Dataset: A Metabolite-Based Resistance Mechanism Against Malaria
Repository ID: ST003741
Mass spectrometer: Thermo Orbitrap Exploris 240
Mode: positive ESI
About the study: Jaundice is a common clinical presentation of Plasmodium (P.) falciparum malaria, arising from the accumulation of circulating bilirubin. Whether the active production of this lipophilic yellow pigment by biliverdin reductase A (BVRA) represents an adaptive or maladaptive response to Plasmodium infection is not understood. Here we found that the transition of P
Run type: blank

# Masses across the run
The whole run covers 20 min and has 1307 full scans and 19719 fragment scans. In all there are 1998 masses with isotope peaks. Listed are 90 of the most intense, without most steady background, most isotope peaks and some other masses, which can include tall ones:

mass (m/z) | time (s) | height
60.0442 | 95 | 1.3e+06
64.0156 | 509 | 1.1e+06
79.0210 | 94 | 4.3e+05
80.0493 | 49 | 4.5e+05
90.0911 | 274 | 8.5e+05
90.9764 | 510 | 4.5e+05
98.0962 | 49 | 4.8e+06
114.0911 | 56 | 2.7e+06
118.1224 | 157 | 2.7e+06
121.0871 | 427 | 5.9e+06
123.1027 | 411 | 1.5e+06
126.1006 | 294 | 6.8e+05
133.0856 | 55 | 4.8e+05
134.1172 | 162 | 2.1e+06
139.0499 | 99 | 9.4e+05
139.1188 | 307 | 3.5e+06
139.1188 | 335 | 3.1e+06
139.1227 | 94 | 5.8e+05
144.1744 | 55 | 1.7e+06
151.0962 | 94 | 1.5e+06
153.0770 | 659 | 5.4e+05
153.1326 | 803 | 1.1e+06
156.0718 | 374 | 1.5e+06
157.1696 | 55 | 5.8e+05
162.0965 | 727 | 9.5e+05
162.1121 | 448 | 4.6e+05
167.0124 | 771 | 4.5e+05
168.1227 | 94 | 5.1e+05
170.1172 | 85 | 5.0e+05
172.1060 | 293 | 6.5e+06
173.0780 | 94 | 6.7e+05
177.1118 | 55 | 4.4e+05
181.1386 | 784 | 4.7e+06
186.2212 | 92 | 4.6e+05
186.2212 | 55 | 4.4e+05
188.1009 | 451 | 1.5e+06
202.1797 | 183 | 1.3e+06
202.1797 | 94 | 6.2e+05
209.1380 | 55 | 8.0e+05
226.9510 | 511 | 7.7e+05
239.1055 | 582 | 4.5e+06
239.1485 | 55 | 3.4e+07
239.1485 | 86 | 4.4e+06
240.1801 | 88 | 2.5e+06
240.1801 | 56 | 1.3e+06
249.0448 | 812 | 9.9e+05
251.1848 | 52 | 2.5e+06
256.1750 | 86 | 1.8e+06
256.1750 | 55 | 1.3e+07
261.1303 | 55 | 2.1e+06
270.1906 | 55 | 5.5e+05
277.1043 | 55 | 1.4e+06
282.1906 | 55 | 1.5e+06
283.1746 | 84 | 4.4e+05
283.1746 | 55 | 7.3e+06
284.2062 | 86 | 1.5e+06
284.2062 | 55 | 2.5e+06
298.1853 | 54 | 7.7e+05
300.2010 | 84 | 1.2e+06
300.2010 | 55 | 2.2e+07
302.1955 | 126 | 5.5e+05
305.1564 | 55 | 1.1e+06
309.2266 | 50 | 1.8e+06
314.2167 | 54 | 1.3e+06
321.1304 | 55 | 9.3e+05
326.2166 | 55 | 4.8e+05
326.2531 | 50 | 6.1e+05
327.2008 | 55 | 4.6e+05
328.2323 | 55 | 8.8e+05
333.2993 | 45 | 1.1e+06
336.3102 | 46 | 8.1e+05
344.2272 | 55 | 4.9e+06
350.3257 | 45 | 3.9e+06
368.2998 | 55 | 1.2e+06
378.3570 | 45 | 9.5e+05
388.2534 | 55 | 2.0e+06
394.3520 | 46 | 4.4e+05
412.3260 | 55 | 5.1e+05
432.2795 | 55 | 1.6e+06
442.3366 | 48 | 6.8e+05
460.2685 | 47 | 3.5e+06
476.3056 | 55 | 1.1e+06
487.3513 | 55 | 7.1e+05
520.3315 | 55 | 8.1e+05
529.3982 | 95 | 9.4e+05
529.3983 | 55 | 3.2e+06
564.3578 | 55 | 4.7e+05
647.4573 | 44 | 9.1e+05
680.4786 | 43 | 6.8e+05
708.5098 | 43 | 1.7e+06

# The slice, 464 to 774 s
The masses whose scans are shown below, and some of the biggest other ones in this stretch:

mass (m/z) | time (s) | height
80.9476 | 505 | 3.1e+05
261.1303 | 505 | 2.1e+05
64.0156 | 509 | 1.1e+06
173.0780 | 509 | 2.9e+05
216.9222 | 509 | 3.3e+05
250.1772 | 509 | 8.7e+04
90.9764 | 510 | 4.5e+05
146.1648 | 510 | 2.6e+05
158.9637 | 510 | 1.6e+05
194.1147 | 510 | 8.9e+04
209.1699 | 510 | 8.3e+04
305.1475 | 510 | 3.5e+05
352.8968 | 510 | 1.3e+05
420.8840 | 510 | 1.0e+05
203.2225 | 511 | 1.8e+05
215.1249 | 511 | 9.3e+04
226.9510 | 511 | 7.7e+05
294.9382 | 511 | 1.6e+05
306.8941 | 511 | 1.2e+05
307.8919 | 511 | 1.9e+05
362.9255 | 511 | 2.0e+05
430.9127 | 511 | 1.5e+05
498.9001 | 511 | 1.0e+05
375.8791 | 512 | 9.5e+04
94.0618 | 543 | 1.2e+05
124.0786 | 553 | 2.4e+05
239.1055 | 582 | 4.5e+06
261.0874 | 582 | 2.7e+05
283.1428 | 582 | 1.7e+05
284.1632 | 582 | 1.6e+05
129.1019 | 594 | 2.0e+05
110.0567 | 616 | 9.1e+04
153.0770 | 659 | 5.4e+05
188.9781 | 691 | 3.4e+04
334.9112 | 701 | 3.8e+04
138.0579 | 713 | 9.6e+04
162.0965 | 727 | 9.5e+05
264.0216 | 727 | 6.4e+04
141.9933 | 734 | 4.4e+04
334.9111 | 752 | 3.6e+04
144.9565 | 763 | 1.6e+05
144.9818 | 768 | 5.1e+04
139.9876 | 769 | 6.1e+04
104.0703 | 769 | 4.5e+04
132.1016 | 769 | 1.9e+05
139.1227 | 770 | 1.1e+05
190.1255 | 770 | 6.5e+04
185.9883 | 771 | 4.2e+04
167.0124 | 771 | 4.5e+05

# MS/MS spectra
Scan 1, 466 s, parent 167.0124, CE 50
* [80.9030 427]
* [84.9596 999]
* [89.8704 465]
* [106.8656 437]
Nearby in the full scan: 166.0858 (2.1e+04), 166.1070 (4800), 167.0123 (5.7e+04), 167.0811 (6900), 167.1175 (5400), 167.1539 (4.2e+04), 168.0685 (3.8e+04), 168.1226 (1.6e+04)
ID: Likely inorganic or metal-containing ion. (p = 0.65) The spectrum may be mixed.

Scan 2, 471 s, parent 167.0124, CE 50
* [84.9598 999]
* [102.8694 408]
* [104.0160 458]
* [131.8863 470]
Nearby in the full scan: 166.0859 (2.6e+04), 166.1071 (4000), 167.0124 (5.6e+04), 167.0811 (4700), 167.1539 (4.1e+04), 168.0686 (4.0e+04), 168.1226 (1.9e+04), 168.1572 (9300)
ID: Likely inorganic or metal-containing ion. (p = 0.65) The spectrum may be mixed.

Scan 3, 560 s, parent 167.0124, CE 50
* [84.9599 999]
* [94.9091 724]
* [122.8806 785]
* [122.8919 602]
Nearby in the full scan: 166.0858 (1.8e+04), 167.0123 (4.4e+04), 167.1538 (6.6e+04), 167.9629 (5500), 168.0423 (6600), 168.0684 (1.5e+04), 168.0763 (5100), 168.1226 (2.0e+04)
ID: Likely inorganic or metal-containing ion. (p = 0.65) The spectrum may be mixed.

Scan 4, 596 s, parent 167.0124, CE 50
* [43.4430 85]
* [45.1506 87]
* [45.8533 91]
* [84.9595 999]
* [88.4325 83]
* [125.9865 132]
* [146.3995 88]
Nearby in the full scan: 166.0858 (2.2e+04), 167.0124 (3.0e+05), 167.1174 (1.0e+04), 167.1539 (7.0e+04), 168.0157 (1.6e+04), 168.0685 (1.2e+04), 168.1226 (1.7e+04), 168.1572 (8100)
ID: Likely calcium adduct ion: CaC5H7N2O2+. A better scan would help confirm this. (p = 0.85)

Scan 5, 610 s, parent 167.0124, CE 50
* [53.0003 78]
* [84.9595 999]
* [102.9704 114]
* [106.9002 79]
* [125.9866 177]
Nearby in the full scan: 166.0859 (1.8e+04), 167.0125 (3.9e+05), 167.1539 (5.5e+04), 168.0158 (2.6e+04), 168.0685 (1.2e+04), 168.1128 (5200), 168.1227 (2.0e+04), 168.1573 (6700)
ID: Likely inorganic or metal-containing ion. (p = 0.65)

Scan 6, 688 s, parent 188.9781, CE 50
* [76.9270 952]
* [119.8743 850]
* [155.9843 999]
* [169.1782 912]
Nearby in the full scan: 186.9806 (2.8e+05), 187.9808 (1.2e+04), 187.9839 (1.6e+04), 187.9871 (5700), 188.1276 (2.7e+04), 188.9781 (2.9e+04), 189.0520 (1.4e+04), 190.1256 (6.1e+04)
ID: Likely inorganic or metal-containing ion. (p = 0.65)

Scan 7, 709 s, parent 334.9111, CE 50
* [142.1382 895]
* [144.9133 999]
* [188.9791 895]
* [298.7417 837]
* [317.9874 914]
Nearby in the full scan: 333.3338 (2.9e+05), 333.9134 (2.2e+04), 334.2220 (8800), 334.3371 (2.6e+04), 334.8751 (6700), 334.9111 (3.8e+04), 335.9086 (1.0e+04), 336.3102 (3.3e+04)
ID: Likely inorganic or metal-containing ion. (p = 0.65)

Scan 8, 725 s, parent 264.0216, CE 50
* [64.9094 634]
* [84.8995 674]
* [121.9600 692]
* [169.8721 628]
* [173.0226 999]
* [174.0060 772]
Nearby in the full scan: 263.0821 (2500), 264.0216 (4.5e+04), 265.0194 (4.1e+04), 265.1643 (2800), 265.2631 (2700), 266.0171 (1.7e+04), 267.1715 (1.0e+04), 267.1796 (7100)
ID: Likely inorganic or metal-containing ion. (p = 0.65)

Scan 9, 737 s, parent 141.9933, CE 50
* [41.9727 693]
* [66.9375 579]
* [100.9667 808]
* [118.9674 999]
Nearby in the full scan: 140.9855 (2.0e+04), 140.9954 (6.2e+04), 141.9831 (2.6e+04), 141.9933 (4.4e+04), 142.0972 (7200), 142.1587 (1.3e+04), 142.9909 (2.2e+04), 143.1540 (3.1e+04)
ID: Likely inorganic or metal-containing ion. (p = 0.65) The spectrum may be mixed.

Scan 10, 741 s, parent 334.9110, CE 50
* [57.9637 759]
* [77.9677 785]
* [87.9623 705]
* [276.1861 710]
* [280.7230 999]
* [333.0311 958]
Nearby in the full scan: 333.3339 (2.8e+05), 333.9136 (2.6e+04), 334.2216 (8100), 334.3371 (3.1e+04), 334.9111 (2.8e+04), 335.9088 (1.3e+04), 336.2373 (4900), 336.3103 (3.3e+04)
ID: Likely inorganic or metal-containing ion. (p = 0.65)

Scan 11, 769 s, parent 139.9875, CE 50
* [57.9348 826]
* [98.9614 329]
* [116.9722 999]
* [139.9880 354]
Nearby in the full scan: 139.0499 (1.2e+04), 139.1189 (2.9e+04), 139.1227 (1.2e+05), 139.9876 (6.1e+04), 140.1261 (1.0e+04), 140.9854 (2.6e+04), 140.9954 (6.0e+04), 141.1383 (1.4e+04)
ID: Likely inorganic or metal-containing ion. (p = 0.80)

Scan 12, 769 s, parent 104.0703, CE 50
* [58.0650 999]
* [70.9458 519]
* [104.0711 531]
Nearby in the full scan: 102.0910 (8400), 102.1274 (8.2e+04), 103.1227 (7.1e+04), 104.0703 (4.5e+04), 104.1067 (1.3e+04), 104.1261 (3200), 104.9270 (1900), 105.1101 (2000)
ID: Ion formula C4H10NO2+; adduct and structure open. A better scan would help confirm this. (p = 0.98).
Peak assignments: 104.0711: C4H10NO2+ precursor; 58.0650: C3H8N+ (loss of CH2O2)

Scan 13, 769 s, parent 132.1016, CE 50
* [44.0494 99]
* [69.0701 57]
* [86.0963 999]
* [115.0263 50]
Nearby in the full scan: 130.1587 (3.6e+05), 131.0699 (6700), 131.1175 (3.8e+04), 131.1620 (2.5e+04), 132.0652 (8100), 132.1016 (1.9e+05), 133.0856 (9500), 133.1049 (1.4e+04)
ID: [M+H]+ of C6H13NO2; probably Leucine, CC(C)CC(N)C(=O)O or a near isomer. (p = 0.82). Likely class: Carboxylic acids and derivatives.
Peak assignments: 86.0963: C5H12N+ (loss of CH2O2); 69.0701: C5H9+ (loss of CH5NO2); 44.0494: C2H6N+ (loss of C4H8O2)

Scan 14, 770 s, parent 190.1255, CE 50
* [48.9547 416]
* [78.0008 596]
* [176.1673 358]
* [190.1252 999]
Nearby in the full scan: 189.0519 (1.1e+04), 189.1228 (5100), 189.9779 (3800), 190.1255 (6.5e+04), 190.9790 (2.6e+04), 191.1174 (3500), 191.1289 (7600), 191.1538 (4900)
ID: Ion formula C9H20NOS+; adduct and structure open. A better scan would help confirm this.

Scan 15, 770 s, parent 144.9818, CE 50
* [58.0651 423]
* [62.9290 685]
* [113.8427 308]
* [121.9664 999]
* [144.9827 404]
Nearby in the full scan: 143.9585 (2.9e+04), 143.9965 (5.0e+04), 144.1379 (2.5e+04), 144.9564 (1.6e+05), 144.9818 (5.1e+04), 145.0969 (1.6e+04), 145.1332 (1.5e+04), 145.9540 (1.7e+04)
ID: Likely inorganic or metal-containing ion. (p = 0.65) The spectrum may be mixed.

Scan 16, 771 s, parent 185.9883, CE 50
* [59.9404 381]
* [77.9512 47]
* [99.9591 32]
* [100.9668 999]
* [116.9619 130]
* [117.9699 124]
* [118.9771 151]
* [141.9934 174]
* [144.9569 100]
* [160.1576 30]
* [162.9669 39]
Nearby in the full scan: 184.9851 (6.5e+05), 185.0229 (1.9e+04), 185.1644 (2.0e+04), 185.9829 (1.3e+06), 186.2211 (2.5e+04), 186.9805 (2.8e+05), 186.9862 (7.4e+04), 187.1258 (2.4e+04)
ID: Likely inorganic or metal-containing ion. (p = 0.80) The spectrum may be mixed.

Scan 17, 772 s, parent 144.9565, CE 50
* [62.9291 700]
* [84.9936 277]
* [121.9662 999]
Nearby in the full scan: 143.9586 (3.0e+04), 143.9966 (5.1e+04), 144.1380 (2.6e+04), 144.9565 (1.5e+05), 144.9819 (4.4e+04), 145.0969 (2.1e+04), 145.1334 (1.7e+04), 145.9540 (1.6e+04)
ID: Likely inorganic or metal-containing ion. (p = 0.80)

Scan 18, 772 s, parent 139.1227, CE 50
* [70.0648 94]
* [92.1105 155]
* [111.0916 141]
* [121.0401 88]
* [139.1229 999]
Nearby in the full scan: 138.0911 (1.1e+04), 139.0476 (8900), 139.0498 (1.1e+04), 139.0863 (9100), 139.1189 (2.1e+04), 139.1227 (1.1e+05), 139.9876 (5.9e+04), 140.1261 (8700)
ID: Ion formula C8H15N2+; adduct and structure open.

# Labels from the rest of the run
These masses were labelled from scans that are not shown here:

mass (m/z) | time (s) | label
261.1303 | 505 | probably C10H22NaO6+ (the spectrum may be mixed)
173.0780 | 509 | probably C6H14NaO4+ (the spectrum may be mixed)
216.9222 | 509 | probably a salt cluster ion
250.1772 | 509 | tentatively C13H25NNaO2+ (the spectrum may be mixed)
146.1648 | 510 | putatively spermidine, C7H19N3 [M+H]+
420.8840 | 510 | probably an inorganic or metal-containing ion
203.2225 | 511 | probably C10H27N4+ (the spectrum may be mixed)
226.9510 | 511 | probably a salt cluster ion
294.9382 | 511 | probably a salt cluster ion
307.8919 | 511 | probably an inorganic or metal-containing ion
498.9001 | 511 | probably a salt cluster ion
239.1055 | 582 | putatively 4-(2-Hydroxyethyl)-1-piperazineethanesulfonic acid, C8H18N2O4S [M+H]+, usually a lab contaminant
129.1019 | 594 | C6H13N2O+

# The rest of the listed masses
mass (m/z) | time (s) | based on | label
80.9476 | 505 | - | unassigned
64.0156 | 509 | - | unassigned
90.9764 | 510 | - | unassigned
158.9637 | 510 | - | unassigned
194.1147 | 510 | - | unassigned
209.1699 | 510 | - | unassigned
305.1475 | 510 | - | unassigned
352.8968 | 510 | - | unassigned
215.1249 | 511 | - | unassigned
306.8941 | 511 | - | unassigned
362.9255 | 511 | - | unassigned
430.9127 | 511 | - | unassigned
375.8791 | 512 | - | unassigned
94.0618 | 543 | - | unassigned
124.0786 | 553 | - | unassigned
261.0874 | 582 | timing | probably [M+Na]+ of the molecule that gives 239.1055 (C8H18N2O4S), usually a lab contaminant
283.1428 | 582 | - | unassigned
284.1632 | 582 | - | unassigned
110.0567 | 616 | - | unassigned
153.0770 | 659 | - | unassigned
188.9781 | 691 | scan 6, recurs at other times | probably an inorganic or metal-containing ion (perhaps background, or a peak's tail)
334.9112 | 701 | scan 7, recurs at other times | probably an inorganic or metal-containing ion (perhaps background, or a peak's tail)
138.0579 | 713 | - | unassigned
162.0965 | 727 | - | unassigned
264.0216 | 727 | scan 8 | probably an inorganic or metal-containing ion
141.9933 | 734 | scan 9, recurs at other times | probably an inorganic or metal-containing ion (perhaps background, or a peak's tail)
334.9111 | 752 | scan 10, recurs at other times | probably an inorganic or metal-containing ion (perhaps background, or a peak's tail)
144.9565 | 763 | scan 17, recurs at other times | probably an inorganic or metal-containing ion (perhaps background, or a peak's tail)
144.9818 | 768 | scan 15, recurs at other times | probably an inorganic or metal-containing ion (perhaps background, or a peak's tail)
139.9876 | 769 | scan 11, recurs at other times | probably an inorganic or metal-containing ion (perhaps background, or a peak's tail)
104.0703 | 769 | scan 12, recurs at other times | probably C4H10NO2+ (perhaps background, or a peak's tail)
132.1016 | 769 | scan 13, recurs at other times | likely Leucine or an isomer, C6H13NO2 [M+H]+ (perhaps background, or a peak's tail)
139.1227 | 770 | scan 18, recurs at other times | probably C8H15N2+ (perhaps background, or a peak's tail)
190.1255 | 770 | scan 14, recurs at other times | probably C9H20NOS+ (perhaps background, or a peak's tail)
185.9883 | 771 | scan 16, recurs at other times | probably an inorganic or metal-containing ion (perhaps background, or a peak's tail)
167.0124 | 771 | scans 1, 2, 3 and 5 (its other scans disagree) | probably an inorganic or metal-containing ion

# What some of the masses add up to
- At 582 s, 2 masses probably come from one molecule, putatively 4-(2-Hydroxyethyl)-1-piperazineethanesulfonic acid (C8H18N2O4S), usually a lab contaminant: 239.1055 [M+H]+ and 261.0874 [M+Na]+.